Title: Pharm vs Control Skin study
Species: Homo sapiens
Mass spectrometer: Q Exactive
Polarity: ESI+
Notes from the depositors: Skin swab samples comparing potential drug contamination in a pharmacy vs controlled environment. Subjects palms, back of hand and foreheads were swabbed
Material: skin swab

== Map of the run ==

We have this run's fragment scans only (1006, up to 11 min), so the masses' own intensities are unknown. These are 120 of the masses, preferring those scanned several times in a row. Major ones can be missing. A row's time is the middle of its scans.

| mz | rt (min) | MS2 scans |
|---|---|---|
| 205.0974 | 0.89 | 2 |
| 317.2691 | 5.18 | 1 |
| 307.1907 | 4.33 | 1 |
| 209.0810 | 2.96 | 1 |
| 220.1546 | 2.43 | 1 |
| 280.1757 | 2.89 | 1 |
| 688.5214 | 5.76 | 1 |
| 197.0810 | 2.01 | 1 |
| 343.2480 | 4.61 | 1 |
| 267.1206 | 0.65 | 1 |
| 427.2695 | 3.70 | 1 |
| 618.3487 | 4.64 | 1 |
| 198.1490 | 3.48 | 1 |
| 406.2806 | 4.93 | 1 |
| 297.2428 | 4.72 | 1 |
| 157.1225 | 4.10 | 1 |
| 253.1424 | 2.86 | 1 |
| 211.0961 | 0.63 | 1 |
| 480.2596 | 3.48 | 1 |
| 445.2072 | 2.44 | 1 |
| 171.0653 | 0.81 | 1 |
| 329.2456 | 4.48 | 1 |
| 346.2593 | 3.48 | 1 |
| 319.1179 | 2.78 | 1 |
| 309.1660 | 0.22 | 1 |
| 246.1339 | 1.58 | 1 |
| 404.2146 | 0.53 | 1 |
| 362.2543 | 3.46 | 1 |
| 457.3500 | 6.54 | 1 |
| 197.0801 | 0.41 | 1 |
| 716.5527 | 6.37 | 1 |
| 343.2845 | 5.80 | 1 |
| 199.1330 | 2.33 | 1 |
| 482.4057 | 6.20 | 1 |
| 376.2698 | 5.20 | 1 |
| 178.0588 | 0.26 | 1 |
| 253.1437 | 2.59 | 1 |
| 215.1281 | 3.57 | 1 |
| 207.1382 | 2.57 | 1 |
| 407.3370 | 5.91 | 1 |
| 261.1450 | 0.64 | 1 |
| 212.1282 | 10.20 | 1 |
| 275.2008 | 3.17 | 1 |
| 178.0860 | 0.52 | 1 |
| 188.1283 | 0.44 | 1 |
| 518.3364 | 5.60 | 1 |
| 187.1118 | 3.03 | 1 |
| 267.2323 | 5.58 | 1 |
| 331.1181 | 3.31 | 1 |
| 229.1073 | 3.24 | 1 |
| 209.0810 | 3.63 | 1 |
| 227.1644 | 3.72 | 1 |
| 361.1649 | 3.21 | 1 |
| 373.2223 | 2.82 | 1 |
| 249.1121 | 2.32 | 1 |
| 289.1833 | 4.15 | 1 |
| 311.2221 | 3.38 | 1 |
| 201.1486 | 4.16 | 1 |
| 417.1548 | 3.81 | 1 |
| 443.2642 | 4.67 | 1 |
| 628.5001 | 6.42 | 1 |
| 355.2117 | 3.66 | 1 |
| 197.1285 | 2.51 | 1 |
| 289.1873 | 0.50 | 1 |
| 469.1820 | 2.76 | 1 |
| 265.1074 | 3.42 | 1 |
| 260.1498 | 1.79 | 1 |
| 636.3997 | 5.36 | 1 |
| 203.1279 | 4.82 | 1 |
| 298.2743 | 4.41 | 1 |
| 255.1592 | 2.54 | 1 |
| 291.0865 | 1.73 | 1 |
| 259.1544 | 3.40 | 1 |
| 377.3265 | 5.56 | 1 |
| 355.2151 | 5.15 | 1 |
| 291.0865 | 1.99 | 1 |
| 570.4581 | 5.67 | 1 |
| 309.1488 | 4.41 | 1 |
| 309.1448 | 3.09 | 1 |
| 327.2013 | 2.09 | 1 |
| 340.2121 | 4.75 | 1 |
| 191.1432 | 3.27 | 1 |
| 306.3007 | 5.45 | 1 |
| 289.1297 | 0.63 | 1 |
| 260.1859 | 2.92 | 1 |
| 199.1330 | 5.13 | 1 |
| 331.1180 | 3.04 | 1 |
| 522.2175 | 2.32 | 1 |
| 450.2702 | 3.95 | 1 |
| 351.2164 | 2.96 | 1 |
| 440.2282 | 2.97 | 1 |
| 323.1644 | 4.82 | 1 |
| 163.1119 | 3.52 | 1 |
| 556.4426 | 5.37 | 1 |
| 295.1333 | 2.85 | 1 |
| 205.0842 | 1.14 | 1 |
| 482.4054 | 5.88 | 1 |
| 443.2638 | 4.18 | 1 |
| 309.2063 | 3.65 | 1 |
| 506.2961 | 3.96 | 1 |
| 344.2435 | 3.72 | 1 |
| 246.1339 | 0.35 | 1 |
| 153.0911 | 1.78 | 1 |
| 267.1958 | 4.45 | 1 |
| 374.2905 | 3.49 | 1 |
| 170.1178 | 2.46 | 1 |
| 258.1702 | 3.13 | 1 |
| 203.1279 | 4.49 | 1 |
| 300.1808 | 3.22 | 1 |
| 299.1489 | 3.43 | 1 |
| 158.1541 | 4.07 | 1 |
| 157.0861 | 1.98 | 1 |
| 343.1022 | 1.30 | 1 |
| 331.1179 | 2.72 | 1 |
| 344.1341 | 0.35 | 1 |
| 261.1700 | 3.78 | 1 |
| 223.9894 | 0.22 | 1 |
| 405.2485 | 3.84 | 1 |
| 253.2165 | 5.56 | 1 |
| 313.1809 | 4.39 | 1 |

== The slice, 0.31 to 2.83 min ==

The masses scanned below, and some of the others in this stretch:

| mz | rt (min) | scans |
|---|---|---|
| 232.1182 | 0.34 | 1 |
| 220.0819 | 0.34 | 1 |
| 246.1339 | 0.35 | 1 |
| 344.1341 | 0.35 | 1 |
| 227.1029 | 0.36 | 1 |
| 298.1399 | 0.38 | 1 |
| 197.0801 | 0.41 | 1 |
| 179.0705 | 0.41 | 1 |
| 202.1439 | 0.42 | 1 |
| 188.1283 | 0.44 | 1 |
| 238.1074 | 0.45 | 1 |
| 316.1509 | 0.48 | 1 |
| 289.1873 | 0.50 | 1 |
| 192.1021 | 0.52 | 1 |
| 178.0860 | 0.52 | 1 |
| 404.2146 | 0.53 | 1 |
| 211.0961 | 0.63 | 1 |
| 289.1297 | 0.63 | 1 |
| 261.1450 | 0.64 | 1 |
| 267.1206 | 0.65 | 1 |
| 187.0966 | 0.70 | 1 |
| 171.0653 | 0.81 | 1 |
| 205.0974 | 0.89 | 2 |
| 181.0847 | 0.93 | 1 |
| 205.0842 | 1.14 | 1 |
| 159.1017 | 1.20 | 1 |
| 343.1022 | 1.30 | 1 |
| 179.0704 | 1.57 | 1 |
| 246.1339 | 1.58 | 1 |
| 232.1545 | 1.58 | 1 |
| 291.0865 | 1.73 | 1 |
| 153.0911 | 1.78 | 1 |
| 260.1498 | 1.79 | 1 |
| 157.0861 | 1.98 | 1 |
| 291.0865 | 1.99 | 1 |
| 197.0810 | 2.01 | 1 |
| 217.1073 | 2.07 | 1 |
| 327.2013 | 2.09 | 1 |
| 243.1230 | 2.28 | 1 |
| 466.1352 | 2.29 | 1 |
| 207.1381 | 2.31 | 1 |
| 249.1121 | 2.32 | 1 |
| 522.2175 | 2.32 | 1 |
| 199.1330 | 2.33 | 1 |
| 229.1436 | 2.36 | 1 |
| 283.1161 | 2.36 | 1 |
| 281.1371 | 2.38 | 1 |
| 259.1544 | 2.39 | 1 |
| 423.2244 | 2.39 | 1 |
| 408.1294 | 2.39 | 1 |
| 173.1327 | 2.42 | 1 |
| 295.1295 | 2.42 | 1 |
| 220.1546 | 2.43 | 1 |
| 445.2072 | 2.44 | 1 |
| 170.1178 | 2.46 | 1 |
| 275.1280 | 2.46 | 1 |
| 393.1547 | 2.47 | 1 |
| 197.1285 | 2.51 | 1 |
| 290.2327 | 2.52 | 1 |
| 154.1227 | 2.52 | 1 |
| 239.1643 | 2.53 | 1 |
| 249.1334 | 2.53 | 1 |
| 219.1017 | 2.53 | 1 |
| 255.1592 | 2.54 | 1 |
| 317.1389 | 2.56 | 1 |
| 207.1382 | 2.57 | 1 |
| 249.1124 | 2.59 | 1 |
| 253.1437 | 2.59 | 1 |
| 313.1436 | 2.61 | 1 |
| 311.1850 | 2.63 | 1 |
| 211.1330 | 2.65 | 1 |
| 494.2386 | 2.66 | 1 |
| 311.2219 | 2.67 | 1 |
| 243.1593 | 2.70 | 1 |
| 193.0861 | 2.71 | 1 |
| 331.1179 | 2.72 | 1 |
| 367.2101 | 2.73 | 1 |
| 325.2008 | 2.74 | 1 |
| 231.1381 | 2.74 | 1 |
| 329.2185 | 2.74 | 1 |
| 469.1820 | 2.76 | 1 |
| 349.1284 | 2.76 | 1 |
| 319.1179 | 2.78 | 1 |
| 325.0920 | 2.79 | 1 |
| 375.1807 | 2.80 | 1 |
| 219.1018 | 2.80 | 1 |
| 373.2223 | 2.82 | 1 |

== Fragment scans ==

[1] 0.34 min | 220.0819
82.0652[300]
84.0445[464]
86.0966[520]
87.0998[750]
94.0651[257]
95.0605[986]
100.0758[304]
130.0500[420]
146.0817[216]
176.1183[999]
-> Likely formula C8H13NO6 ([M+H]+, ion C8H14NO6+).
Annotated peaks: m/z 82.0652 C5H8N+ | m/z 84.0445 C4H6NO+ | m/z 86.0966 C5H12N+ | m/z 94.0651 C6H8N+ | m/z 100.0758 C5H10NO+ | m/z 130.0500 C5H8NO3+ (C3H6O3 lost) | m/z 146.0817 C6H12NO3+ (C2H2O3 lost)

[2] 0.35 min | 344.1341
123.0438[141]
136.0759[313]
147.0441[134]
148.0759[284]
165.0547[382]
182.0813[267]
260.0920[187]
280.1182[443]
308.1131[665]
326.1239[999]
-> Likely formula C15H21NO8 ([M+H]+, ion C15H22NO8+). Class: Carboxylic acids and derivatives.
Possible structures for C15H21NO8 [M+H]+ (probability): N-(1-deoxy-fructopyranos-1-yl)-tyrosine betaine, O=C(O)C(Cc1ccc(O)cc1)NCC1(O)OCC(O)C(O)C1O (18%) | N-Fructosyl tyrosine, O=C(O)C(Cc1ccc(O)cc1)NCC1(O)OC(CO)C(O)C1O (17%) | O=C(O)C(Cc1ccc(O)cc1)NCC(=O)C(O)C(O)C(O)CO (3%) | not listed (62%)
Annotated peaks: m/z 123.0438 C7H7O2+ | m/z 136.0759 C8H10NO+ | m/z 147.0441 C9H7O2+ | m/z 148.0759 C9H10NO+ | m/z 165.0547 C9H9O3+ | m/z 182.0813 C9H12NO3+ | m/z 260.0920 C14H14NO4+ | m/z 280.1182 C14H18NO5+ (CH2O2 + H2O lost) | m/z 308.1131 C15H18NO6+ (2 H2O lost) | m/z 326.1239 C15H20NO7+ (H2O lost)

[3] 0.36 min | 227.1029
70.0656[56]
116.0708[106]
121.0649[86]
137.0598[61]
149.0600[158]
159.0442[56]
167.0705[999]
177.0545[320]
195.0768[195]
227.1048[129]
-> Tentatively PyroGlu-Pro, O=C1CCC(C(=O)N2CCCC2C(=O)O)N1 or a related isomer (C10H14N2O4, [M+H]+). Class: Carboxylic acids and derivatives.
Annotated peaks: m/z 70.0656 C4H8N+ | m/z 116.0708 C5H10NO2+ | m/z 121.0649 C8H9O+ | m/z 137.0598 C8H9O2+ (C2H6N2O2 lost) | m/z 149.0600 C9H9O2+ (CH6N2O2 lost) | m/z 167.0705 C9H11O3+ (CH4N2O lost) | m/z 195.0768 C9H11N2O3+ (CH4O lost) | m/z 227.1048 C10H15N2O4+ precursor

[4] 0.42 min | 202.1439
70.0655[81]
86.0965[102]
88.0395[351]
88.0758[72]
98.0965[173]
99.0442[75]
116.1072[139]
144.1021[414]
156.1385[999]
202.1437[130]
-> Likely formula C10H19NO3 ([M+H]+, ion C10H20NO3+). Class: Carboxylic acids and derivatives. A better scan would help confirm this.
Possible structures for C10H19NO3 [M+H]+ (probability): CC(=O)CCNC(CC(C)C)C(=O)O (in silico) (20%) | not listed (80%)
Annotated peaks: m/z 70.0655 C4H8N+ | m/z 86.0965 C5H12N+ | m/z 88.0395 C3H6NO2+ | m/z 88.0758 C4H10NO+ | m/z 98.0965 C6H12N+ | m/z 99.0442 C5H7O2+ | m/z 116.1072 C6H14NO+ (C4H6O2 lost) | m/z 144.1021 C7H14NO2+ (C3H6O lost) | m/z 156.1385 C9H18NO+ (CH2O2 lost) | m/z 202.1437 C10H20NO3+ precursor

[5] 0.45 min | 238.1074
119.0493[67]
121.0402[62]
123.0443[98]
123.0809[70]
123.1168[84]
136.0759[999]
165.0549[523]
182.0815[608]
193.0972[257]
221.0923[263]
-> Tentatively 3-(4-hydroxyphenyl)-2-(propanoylamino)propanoic acid, CCC(=O)NC(Cc1ccc(O)cc1)C(=O)O or a related isomer (C12H15NO4, [M+H]+).
Possible structures for C12H15NO4 [M+H]+ (probability): 3-(4-hydroxyphenyl)-2-(propanoylamino)propanoic acid, CCC(=O)NC(Cc1ccc(O)cc1)C(=O)O (36%) | not listed (64%)
Annotated peaks: m/z 119.0493 C8H7O+ | m/z 123.0443 C7H7O2+ | m/z 123.1168 C9H15+ | m/z 136.0759 C8H10NO+ | m/z 165.0549 C9H9O3+ (C3H7NO lost) | m/z 182.0815 C9H12NO3+ (C3H4O lost)

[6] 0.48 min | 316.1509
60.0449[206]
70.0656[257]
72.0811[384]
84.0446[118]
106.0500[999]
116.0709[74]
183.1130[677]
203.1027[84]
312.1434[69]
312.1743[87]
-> Likely formula C13H21N3O6 ([M+H]+, ion C13H22N3O6+). Class: Polypeptides.
Possible structures (probability): Glu-Val-Ser, CC(C)C(NC(=O)C(N)CCC(=O)O)C(=O)NC(CO)C(=O)O as [M+H-H2O]+ (17%) | CC(C)C(NC(=O)C1CCC(=O)N1)C(=O)NC(CO)C(=O)O as [M+H]+ (in silico) (5%) | not listed (78%)
Annotated peaks: m/z 60.0449 C2H6NO+ | m/z 70.0656 C4H8N+ | m/z 72.0811 C4H10N+ | m/z 84.0446 C4H6NO+ | m/z 106.0500 C3H8NO3+ | m/z 116.0709 C5H10NO2+ | m/z 183.1130 C9H15N2O2+ | m/z 203.1027 C8H15N2O4+

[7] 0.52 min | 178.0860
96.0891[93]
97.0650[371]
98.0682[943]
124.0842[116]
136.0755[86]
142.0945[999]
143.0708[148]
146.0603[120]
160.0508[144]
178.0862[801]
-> Ion formula probably C10H12NO2+. Possibly formed in the source. Much of the strong signal is not assigned to this ion.

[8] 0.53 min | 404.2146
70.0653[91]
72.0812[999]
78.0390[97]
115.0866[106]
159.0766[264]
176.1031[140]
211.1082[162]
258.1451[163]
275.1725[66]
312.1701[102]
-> Tentatively CC(C)C(NC(=O)C(N)CCC(=O)O)C(=O)NC(CCCNC(N)=O)C(=O)O or a related isomer (C16H29N5O7, [M+H]+).
Annotated peaks: m/z 70.0653 C4H8N+ | m/z 72.0812 C4H10N+ | m/z 115.0866 C5H11N2O+ | m/z 159.0766 C6H11N2O3+ | m/z 176.1031 C6H14N3O3+ | m/z 211.1082 C10H15N2O3+ | m/z 258.1451 C11H20N3O4+ | m/z 275.1725 C11H23N4O4+

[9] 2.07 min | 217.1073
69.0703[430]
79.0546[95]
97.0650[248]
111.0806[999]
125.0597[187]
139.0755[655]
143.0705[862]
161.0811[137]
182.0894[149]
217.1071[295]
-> Ion formula probably C10H17O5+.
Annotated peaks: m/z 69.0703 C5H9+ | m/z 79.0546 C6H7+ | m/z 97.0650 C6H9O+ | m/z 111.0806 C7H11O+ | m/z 125.0597 C7H9O2+ (C3H8O3 lost) | m/z 139.0755 C8H11O2+ (C2H6O3 lost) | m/z 143.0705 C7H11O3+ (C3H6O2 lost) | m/z 161.0811 C7H13O4+ (C3H4O lost) | m/z 217.1071 C10H17O5+ precursor

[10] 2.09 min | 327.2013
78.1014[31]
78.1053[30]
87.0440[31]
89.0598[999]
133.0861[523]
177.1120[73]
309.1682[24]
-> heptaethylene glycol, OCCOCCOCCOCCOCCOCCOCCO; C14H30O8, [M+H]+. No standard was run. Class: Organooxygen compounds.
Possible structures for C14H30O8 [M+H]+ (probability): heptaethylene glycol, OCCOCCOCCOCCOCCOCCOCCO (97%) | not listed (3%)
Annotated peaks: m/z 89.0598 C4H9O2+ (*CCOCCO) | m/z 133.0861 C6H13O3+ (*CCOCCOCCO) | m/z 177.1120 C8H17O4+ (*CCOCCOCCOCCO)

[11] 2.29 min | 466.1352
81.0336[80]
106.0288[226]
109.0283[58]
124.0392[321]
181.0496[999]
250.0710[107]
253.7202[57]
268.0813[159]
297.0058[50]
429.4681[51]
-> Ion formula C21H24NO11+; adduct and structure open. Class: Tannins.
Annotated peaks: m/z 81.0336 C5H5O+ | m/z 106.0288 C6H4NO+ | m/z 109.0283 C6H5O2+ | m/z 124.0392 C6H6NO2+ | m/z 181.0496 C9H9O4+ | m/z 250.0710 C12H12NO5+ | m/z 268.0813 C12H14NO6+

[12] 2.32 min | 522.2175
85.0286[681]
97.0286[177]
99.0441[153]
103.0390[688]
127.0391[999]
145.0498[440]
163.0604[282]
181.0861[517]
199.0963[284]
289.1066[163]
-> Likely formula C22H32O13 ([M+NH4]+, ion C22H36NO13+).
Annotated peaks: m/z 85.0286 C4H5O2+ | m/z 97.0286 C5H5O2+ | m/z 99.0441 C5H7O2+ | m/z 103.0390 C4H7O3+ | m/z 127.0391 C6H7O3+ | m/z 145.0498 C6H9O4+ | m/z 163.0604 C6H11O5+ | m/z 181.0861 C10H13O3+ | m/z 199.0963 C10H15O4+

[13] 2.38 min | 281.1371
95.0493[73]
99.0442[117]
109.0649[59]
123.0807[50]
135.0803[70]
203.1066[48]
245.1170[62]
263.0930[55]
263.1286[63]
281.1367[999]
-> Ion formula C13H22NaO5+; adduct and structure open. Another ion of the same compound would help confirm this.
Annotated peaks: m/z 95.0493 C6H7O+ | m/z 99.0442 C5H7O2+ | m/z 109.0649 C7H9O+ | m/z 135.0803 C9H11O+ | m/z 203.1066 C13H15O2+ | m/z 281.1367 C13H22NaO5+ precursor

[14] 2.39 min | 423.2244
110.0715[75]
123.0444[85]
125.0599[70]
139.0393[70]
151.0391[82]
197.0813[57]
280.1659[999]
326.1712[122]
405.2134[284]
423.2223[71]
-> Likely formula C20H30N4O6 ([M+H]+, ion C20H31N4O6+).
Annotated peaks: m/z 110.0715 C5H8N3+ | m/z 123.0444 C7H7O2+ | m/z 125.0599 C7H9O2+ | m/z 139.0393 C7H7O3+ | m/z 151.0391 C8H7O3+ | m/z 197.0813 C10H13O4+ | m/z 280.1659 C14H22N3O3+ | m/z 326.1712 C15H24N3O5+ (C5H7NO lost) | m/z 405.2134 C20H29N4O5+ (H2O lost) | m/z 423.2223 C20H31N4O6+ precursor

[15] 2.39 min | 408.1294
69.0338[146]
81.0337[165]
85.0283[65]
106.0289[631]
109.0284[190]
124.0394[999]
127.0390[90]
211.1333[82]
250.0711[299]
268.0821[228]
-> Likely formula C19H21NO9 ([M+H]+, ion C19H22NO9+). Class: Organooxygen compounds.
Possible structures for C19H21NO9 [M+H]+ (probability): COc1cc(O)ccc1OC1OC(COC(=O)c2cccnc2)C(O)C(O)C1O (in silico) (10%) | COc1cc(OC2OC(COC(=O)c3cccnc3)C(O)C(O)C2O)ccc1O (in silico) (4%) | not listed (86%)
Annotated peaks: m/z 69.0338 C4H5O+ | m/z 81.0337 C5H5O+ | m/z 85.0283 C4H5O2+ | m/z 106.0289 C6H4NO+ | m/z 109.0284 C6H5O2+ | m/z 124.0394 C6H6NO2+ | m/z 127.0390 C6H7O3+ | m/z 250.0711 C12H12NO5+ | m/z 268.0821 C12H14NO6+

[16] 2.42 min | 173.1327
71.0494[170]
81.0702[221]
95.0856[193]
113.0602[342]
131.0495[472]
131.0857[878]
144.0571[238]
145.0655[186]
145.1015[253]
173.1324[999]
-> Ion formula C13H17+; adduct and structure open.
Annotated peaks: m/z 81.0702 C6H9+ (C7H8 lost) | m/z 95.0856 C7H11+ (C6H6 lost) | m/z 131.0857 C10H11+ (C3H6 lost) | m/z 145.1015 C11H13+ (C2H4 lost) | m/z 173.1324 C13H17+ precursor

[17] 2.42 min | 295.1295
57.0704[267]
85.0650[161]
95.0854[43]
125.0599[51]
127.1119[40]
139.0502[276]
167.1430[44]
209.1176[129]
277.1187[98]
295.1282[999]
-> Likely formula C14H18N2O5 ([M+H]+, ion C14H19N2O5+).
Annotated peaks: m/z 57.0704 C4H9+ | m/z 85.0650 C5H9O+ | m/z 95.0854 C7H11+ | m/z 125.0599 C7H9O2+ | m/z 127.1119 C8H15O+ | m/z 139.0502 C6H7N2O2+ | m/z 167.1430 C11H19O+ | m/z 209.1176 C12H17O3+ (C2H2N2O2 lost) | m/z 277.1187 C14H17N2O4+ (H2O lost) | m/z 295.1282 C14H19N2O5+ precursor

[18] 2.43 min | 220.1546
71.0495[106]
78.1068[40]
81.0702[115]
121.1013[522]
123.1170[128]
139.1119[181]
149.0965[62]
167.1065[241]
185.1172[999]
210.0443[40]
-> Likely formula C10H18O4 ([M+NH4]+, ion C10H22NO4+).
Annotated peaks: m/z 71.0495 C4H7O+ | m/z 81.0702 C6H9+ | m/z 121.1013 C9H13+ | m/z 123.1170 C9H15+ | m/z 139.1119 C9H15O+ | m/z 149.0965 C10H13O+ | m/z 167.1065 C10H15O2+ (2 H2O + NH3 lost) | m/z 185.1172 C10H17O3+ (H2O + NH3 lost)

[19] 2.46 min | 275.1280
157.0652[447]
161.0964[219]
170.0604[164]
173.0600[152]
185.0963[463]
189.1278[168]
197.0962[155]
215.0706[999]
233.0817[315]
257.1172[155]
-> Ion formula C16H19O4+; adduct and structure open.
Annotated peaks: m/z 157.0652 C11H9O+ | m/z 161.0964 C11H13O+ | m/z 173.0600 C11H9O2+ | m/z 185.0963 C13H13O+ (C3H6O3 lost) | m/z 189.1278 C13H17O+ (C3H2O3 lost) | m/z 197.0962 C14H13O+ (C2H6O3 lost) | m/z 215.0706 C13H11O3+ (C3H8O lost) | m/z 233.0817 C13H13O4+ (C3H6 lost) | m/z 257.1172 C16H17O3+ (H2O lost)

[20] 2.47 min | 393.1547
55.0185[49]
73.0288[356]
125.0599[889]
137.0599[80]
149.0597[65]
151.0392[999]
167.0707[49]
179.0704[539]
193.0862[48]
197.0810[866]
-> Ion formula C20H25O8+; adduct and structure open. Class: Organooxygen compounds.
Annotated peaks: m/z 55.0185 C3H3O+ | m/z 73.0288 C3H5O2+ | m/z 125.0599 C7H9O2+ | m/z 137.0599 C8H9O2+ | m/z 149.0597 C9H9O2+ | m/z 151.0392 C8H7O3+ | m/z 167.0707 C9H11O3+ | m/z 179.0704 C10H11O3+ | m/z 193.0862 C11H13O3+ | m/z 197.0810 C10H13O4+

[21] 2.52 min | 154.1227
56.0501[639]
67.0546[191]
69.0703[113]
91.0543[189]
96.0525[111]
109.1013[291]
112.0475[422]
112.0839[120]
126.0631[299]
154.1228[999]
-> Ion formula C9H16NO+; adduct and structure open.
Possible structures for C9H17NO2 [M+H-H2O]+ (probability): gabapentin, NCC1(CC(=O)O)CCCCC1 (10%) | 9-iminononanoic acid, N=CCCCCCCCC(=O)O (4%) | not listed (86%)
Annotated peaks: m/z 56.0501 C3H6N+ (C6H10O lost) | m/z 67.0546 C5H7+ (C4H9NO lost) | m/z 69.0703 C5H9+ (C4H7NO lost) | m/z 91.0543 C7H7+ | m/z 109.1013 C8H13+ (CH3NO lost) | m/z 154.1228 C9H16NO+ precursor

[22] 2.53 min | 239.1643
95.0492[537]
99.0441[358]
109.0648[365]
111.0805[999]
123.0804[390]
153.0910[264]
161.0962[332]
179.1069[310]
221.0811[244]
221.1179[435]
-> Ion formula C14H23O3+; adduct and structure open.
Annotated peaks: m/z 95.0492 C6H7O+ | m/z 99.0441 C5H7O2+ | m/z 109.0648 C7H9O+ | m/z 111.0805 C7H11O+ | m/z 153.0910 C9H13O2+ (C5H10O lost) | m/z 161.0962 C11H13O+ | m/z 179.1069 C11H15O2+ (C3H8O lost)

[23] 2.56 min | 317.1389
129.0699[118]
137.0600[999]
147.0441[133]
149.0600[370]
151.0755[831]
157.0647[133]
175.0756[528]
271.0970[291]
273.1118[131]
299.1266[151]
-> Ion formula C18H21O5+; adduct and structure open.
Annotated peaks: m/z 129.0699 C10H9+ | m/z 137.0600 C8H9O2+ | m/z 147.0441 C9H7O2+ | m/z 149.0600 C9H9O2+ | m/z 151.0755 C9H11O2+ | m/z 157.0647 C11H9O+ | m/z 175.0756 C11H11O2+ | m/z 271.0970 C16H15O4+ (C2H6O lost) | m/z 273.1118 C16H17O4+ (C2H4O lost)

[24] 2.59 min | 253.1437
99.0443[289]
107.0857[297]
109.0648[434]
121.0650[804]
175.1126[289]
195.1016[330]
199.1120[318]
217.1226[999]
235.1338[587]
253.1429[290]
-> Ion formula C14H21O4+; adduct and structure open.
Annotated peaks: m/z 99.0443 C5H7O2+ | m/z 107.0857 C8H11+ | m/z 109.0648 C7H9O+ | m/z 121.0650 C8H9O+ | m/z 175.1126 C12H15O+ (C2H6O3 lost) | m/z 195.1016 C11H15O3+ (C3H6O lost) | m/z 199.1120 C14H15O+ (3 H2O lost) | m/z 217.1226 C14H17O2+ (2 H2O lost) | m/z 235.1338 C14H19O3+ (H2O lost) | m/z 253.1429 C14H21O4+ precursor

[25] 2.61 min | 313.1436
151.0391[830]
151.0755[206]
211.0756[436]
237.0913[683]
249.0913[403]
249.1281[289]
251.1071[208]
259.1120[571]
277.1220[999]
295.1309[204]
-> Ion formula C19H21O4+; adduct and structure open.
Annotated peaks: m/z 151.0391 C8H7O3+ | m/z 151.0755 C9H11O2+ | m/z 211.0756 C14H11O2+ | m/z 237.0913 C16H13O2+ (C3H8O2 lost) | m/z 249.0913 C17H13O2+ | m/z 249.1281 C18H17O+ (CH2O2 + H2O lost) | m/z 251.1071 C17H15O2+ (C2H6O2 lost) | m/z 259.1120 C19H15O+ (3 H2O lost) | m/z 277.1220 C19H17O2+ (2 H2O lost)

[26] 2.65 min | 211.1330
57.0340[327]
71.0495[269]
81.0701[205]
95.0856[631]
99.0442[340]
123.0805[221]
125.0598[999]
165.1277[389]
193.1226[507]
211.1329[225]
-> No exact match. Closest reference: 2-(6-hydroxy-6-methyloctyl)-2H-furan-5-one, CCC(C)(O)CCCCCC1C=CC(=O)O1 ([M+H-H2O]+ 209.1536), shifted by +1.9793 (+O -CH2). Ion formula C12H19O3+. The link is tentative.
Annotated peaks: m/z 57.0340 C3H5O+ | m/z 71.0495 C4H7O+ | m/z 81.0701 C6H9+ | m/z 95.0856 C7H11+ | m/z 99.0442 C5H7O2+ | m/z 125.0598 C7H9O2+ (C5H10O lost) | m/z 165.1277 C11H17O+ (CH2O2 lost) | m/z 193.1226 C12H17O2+ (H2O lost) | m/z 211.1329 C12H19O3+ precursor

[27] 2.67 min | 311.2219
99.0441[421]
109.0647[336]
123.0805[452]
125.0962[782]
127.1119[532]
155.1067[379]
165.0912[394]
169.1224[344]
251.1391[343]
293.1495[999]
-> Ion formula C18H31O4+; adduct and structure open.
Annotated peaks: m/z 99.0441 C5H7O2+ | m/z 109.0647 C7H9O+ | m/z 125.0962 C8H13O+ | m/z 127.1119 C8H15O+ | m/z 155.1067 C9H15O2+ | m/z 165.0912 C10H13O2+ | m/z 169.1224 C10H17O2+

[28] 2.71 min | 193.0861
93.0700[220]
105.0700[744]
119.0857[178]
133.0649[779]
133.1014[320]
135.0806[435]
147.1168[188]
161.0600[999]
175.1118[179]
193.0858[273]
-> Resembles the [M+H-H2O]+ spectrum of Genipin (COC(=O)C1=COC(O)C2C(CO)=CCC12, m/z 209.0808); the precursor differs by -O. Ion formula C11H13O3+. The formula is firmer than the structure.
Annotated peaks: m/z 93.0700 C7H9+ | m/z 105.0700 C8H9+ (C3H4O3 lost) | m/z 119.0857 C9H11+ (C2H2O3 lost) | m/z 133.0649 C9H9O+ (C2H4O2 lost) | m/z 135.0806 C9H11O+ (C2H2O2 lost) | m/z 161.0600 C10H9O2+ (CH4O lost) | m/z 193.0858 C11H13O3+ precursor

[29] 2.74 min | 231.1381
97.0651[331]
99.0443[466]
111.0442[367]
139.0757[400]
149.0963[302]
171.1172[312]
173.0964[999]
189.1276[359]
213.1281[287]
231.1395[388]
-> Ion formula C15H19O2+; adduct and structure open.
Annotated peaks: m/z 97.0651 C6H9O+ | m/z 99.0443 C5H7O2+ | m/z 111.0442 C6H7O2+ | m/z 139.0757 C8H11O2+ (C7H8 lost) | m/z 149.0963 C10H13O+ (C5H6O lost) | m/z 171.1172 C13H15+ (C2H4O2 lost) | m/z 173.0964 C12H13O+ (C3H6O lost) | m/z 189.1276 C13H17O+ (C2H2O lost) | m/z 213.1281 C15H17O+ (H2O lost) | m/z 231.1395 C15H19O2+ precursor

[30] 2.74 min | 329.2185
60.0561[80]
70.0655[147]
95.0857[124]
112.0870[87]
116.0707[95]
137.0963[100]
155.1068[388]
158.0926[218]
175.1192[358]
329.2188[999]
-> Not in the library, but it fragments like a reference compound (CCCC=CC(=O)NC(CCCNC(=N)N)C(=O)O) offset by +58.0419 = +C3H6O. Formula C15H28N4O4, [M+H]+. The link is tentative.
Annotated peaks: m/z 70.0655 C4H8N+ | m/z 112.0870 C5H10N3+ | m/z 116.0707 C5H10NO2+ | m/z 137.0963 C9H13O+ | m/z 155.1068 C9H15O2+ | m/z 158.0926 C6H12N3O2+ | m/z 175.1192 C6H15N4O2+ | m/z 329.2188 C15H29N4O4+ precursor

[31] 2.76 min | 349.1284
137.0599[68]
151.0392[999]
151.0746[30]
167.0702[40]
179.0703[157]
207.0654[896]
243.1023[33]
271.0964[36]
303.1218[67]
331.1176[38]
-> Likely formula C18H20O7 ([M+H]+, ion C18H21O7+).
Possible structures for C18H20O7 [M+H]+ (probability): COc1cc(C(=O)C(CO)c2cc(OC)c(O)c(OC)c2)ccc1O (12%) | not listed (88%)
Annotated peaks: m/z 137.0599 C8H9O2+ | m/z 151.0392 C8H7O3+ | m/z 179.0703 C10H11O3+ | m/z 207.0654 C11H11O4+

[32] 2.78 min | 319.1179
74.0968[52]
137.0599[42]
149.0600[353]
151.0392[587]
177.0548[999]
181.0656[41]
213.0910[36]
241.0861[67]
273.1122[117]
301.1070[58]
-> Likely formula C17H18O6 ([M+H]+, ion C17H19O6+).
Possible structures for C17H18O6 [M+H]+ (probability): COc1cc(C(=O)C(CO)c2ccc(O)c(OC)c2)ccc1O (41%) | Erone, COc1cc(C(=O)C(CO)Oc2ccccc2OC)ccc1O (18%) | COc1ccc(C(=O)C(O)Cc2ccc(O)c(OC)c2)c(O)c1 (7%) | COc1ccc(O)c(C(=O)C(CO)c2ccc(OC)c(O)c2)c1 (4%) | not listed (30%)
Annotated peaks: m/z 137.0599 C8H9O2+ | m/z 149.0600 C9H9O2+ | m/z 151.0392 C8H7O3+ | m/z 177.0548 C10H9O3+ | m/z 181.0656 C13H9O+ | m/z 241.0861 C15H13O3+ (C2H6O3 lost) | m/z 273.1122 C16H17O4+ (CH2O2 lost) | m/z 301.1070 C17H17O5+ (H2O lost)

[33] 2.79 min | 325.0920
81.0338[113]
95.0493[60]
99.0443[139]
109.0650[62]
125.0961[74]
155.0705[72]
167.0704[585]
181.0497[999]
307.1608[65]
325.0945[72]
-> Ion formula C15H17O8+; adduct and structure open.
Possible structures for C15H20O10 [M+H-2H2O]+ (probability): COc1cc(C(=O)OCC2OC(O)C(O)C(O)C2O)cc(OC)c1O (11%) | Benzoic acid + 1O, 2MeO, O-Hex, COc1cc(C(=O)OC2OC(CO)C(O)C(O)C2O)cc(OC)c1O (4%) | not listed (85%)
Annotated peaks: m/z 81.0338 C5H5O+ | m/z 95.0493 C6H7O+ | m/z 99.0443 C5H7O2+ | m/z 109.0650 C7H9O+ | m/z 125.0961 C8H13O+ | m/z 155.0705 C8H11O3+ | m/z 167.0704 C9H11O3+ | m/z 181.0497 C9H9O4+ | m/z 325.0945 C15H17O8+ precursor

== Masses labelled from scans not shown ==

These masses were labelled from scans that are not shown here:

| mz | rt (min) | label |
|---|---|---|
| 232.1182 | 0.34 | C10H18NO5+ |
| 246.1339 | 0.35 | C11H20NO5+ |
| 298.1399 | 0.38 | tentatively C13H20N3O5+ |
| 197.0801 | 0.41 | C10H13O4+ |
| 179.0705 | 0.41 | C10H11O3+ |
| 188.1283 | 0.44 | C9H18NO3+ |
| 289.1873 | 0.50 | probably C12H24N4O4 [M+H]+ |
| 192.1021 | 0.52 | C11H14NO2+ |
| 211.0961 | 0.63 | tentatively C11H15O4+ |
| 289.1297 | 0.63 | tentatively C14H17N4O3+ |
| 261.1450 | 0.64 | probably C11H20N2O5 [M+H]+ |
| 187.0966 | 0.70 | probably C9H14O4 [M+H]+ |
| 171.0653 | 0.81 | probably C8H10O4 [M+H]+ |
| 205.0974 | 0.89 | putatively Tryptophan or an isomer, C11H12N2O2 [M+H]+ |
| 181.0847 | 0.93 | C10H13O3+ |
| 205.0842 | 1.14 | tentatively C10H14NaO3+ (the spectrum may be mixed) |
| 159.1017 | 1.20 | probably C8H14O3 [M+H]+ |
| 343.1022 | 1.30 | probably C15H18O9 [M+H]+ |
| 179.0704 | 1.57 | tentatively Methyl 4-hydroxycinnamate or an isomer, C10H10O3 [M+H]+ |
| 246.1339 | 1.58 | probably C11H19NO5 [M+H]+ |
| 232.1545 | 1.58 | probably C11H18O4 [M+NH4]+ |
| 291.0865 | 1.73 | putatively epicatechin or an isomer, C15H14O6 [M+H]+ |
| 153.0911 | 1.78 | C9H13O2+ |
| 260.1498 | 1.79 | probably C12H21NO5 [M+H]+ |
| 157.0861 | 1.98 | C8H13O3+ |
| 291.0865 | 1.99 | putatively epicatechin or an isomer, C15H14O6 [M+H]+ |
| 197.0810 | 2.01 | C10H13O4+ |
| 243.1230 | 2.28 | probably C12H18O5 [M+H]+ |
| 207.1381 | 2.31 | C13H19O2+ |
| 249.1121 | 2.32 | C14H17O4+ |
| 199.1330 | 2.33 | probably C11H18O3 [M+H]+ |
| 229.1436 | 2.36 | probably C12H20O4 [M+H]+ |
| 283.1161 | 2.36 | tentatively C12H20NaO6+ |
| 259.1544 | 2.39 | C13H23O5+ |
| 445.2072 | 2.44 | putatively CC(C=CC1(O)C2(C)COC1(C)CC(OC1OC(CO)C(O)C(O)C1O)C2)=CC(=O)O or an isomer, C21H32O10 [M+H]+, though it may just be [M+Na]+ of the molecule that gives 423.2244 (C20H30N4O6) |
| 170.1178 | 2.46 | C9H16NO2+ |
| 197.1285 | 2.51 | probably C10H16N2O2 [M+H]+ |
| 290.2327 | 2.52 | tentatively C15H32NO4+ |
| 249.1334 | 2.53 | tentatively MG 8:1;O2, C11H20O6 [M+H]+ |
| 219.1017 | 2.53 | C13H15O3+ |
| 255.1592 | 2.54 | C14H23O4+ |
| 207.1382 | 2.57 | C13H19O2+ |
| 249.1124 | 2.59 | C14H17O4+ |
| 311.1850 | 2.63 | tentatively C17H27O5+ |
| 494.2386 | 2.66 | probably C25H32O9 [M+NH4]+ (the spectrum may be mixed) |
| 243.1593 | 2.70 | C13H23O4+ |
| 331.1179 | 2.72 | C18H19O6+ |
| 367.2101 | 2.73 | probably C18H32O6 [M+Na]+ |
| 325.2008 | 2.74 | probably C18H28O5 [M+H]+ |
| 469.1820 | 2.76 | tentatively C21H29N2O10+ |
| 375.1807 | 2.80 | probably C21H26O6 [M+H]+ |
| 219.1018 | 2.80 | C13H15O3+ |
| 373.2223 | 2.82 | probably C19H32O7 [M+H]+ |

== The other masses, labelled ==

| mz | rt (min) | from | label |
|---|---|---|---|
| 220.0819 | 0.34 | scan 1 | probably C8H13NO6 [M+H]+ |
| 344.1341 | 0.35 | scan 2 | probably C15H21NO8 [M+H]+ |
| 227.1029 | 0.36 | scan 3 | tentatively PyroGlu-Pro or an isomer, C10H14N2O4 [M+H]+ |
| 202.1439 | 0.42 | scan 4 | probably C10H19NO3 [M+H]+ |
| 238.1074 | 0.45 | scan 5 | tentatively 3-(4-hydroxyphenyl)-2-(propanoylamino)propanoic acid or an isomer, C12H15NO4 [M+H]+ |
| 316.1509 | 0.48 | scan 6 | probably C13H21N3O6 [M+H]+ |
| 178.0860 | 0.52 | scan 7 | tentatively C10H12NO2+ (the spectrum may be mixed) |
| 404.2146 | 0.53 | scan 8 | tentatively CC(C)C(NC(=O)C(N)CCC(=O)O)C(=O)NC(CCCNC(N)=O)C(=O)O or an isomer, C16H29N5O7 [M+H]+ |
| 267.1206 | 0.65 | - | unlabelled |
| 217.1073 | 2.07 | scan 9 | tentatively C10H17O5+ |
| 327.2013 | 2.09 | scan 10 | heptaethylene glycol, C14H30O8 [M+H]+, usually a lab contaminant |
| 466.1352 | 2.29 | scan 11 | C21H24NO11+ |
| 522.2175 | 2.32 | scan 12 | probably C22H32O13 [M+NH4]+ |
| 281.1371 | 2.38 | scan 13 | probably C13H22NaO5+ |
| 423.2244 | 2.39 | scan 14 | probably C20H30N4O6 [M+H]+ |
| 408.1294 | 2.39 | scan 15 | probably C19H21NO9 [M+H]+ |
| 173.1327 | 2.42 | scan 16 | C13H17+ |
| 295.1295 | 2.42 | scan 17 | probably C14H18N2O5 [M+H]+ |
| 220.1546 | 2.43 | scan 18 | probably C10H18O4 [M+NH4]+ |
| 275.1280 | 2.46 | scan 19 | C16H19O4+ |
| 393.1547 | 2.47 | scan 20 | C20H25O8+ |
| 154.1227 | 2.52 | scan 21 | C9H16NO+ |
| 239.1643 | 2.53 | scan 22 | C14H23O3+ |
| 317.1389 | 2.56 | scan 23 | C18H21O5+ |
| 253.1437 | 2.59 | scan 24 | C14H21O4+ |
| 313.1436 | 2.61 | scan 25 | C19H21O4+ |
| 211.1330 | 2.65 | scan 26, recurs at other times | C12H19O3+ (perhaps background, or a peak's tail) |
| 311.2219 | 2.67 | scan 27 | C18H31O4+ |
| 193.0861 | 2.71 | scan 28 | C11H13O3+ |
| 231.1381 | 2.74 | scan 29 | C15H19O2+ |
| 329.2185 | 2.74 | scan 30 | probably C15H28N4O4 [M+H]+ |
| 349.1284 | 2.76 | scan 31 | probably C18H20O7 [M+H]+ |
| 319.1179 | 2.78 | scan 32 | probably C17H18O6 [M+H]+ |
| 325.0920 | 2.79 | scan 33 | C15H17O8+ |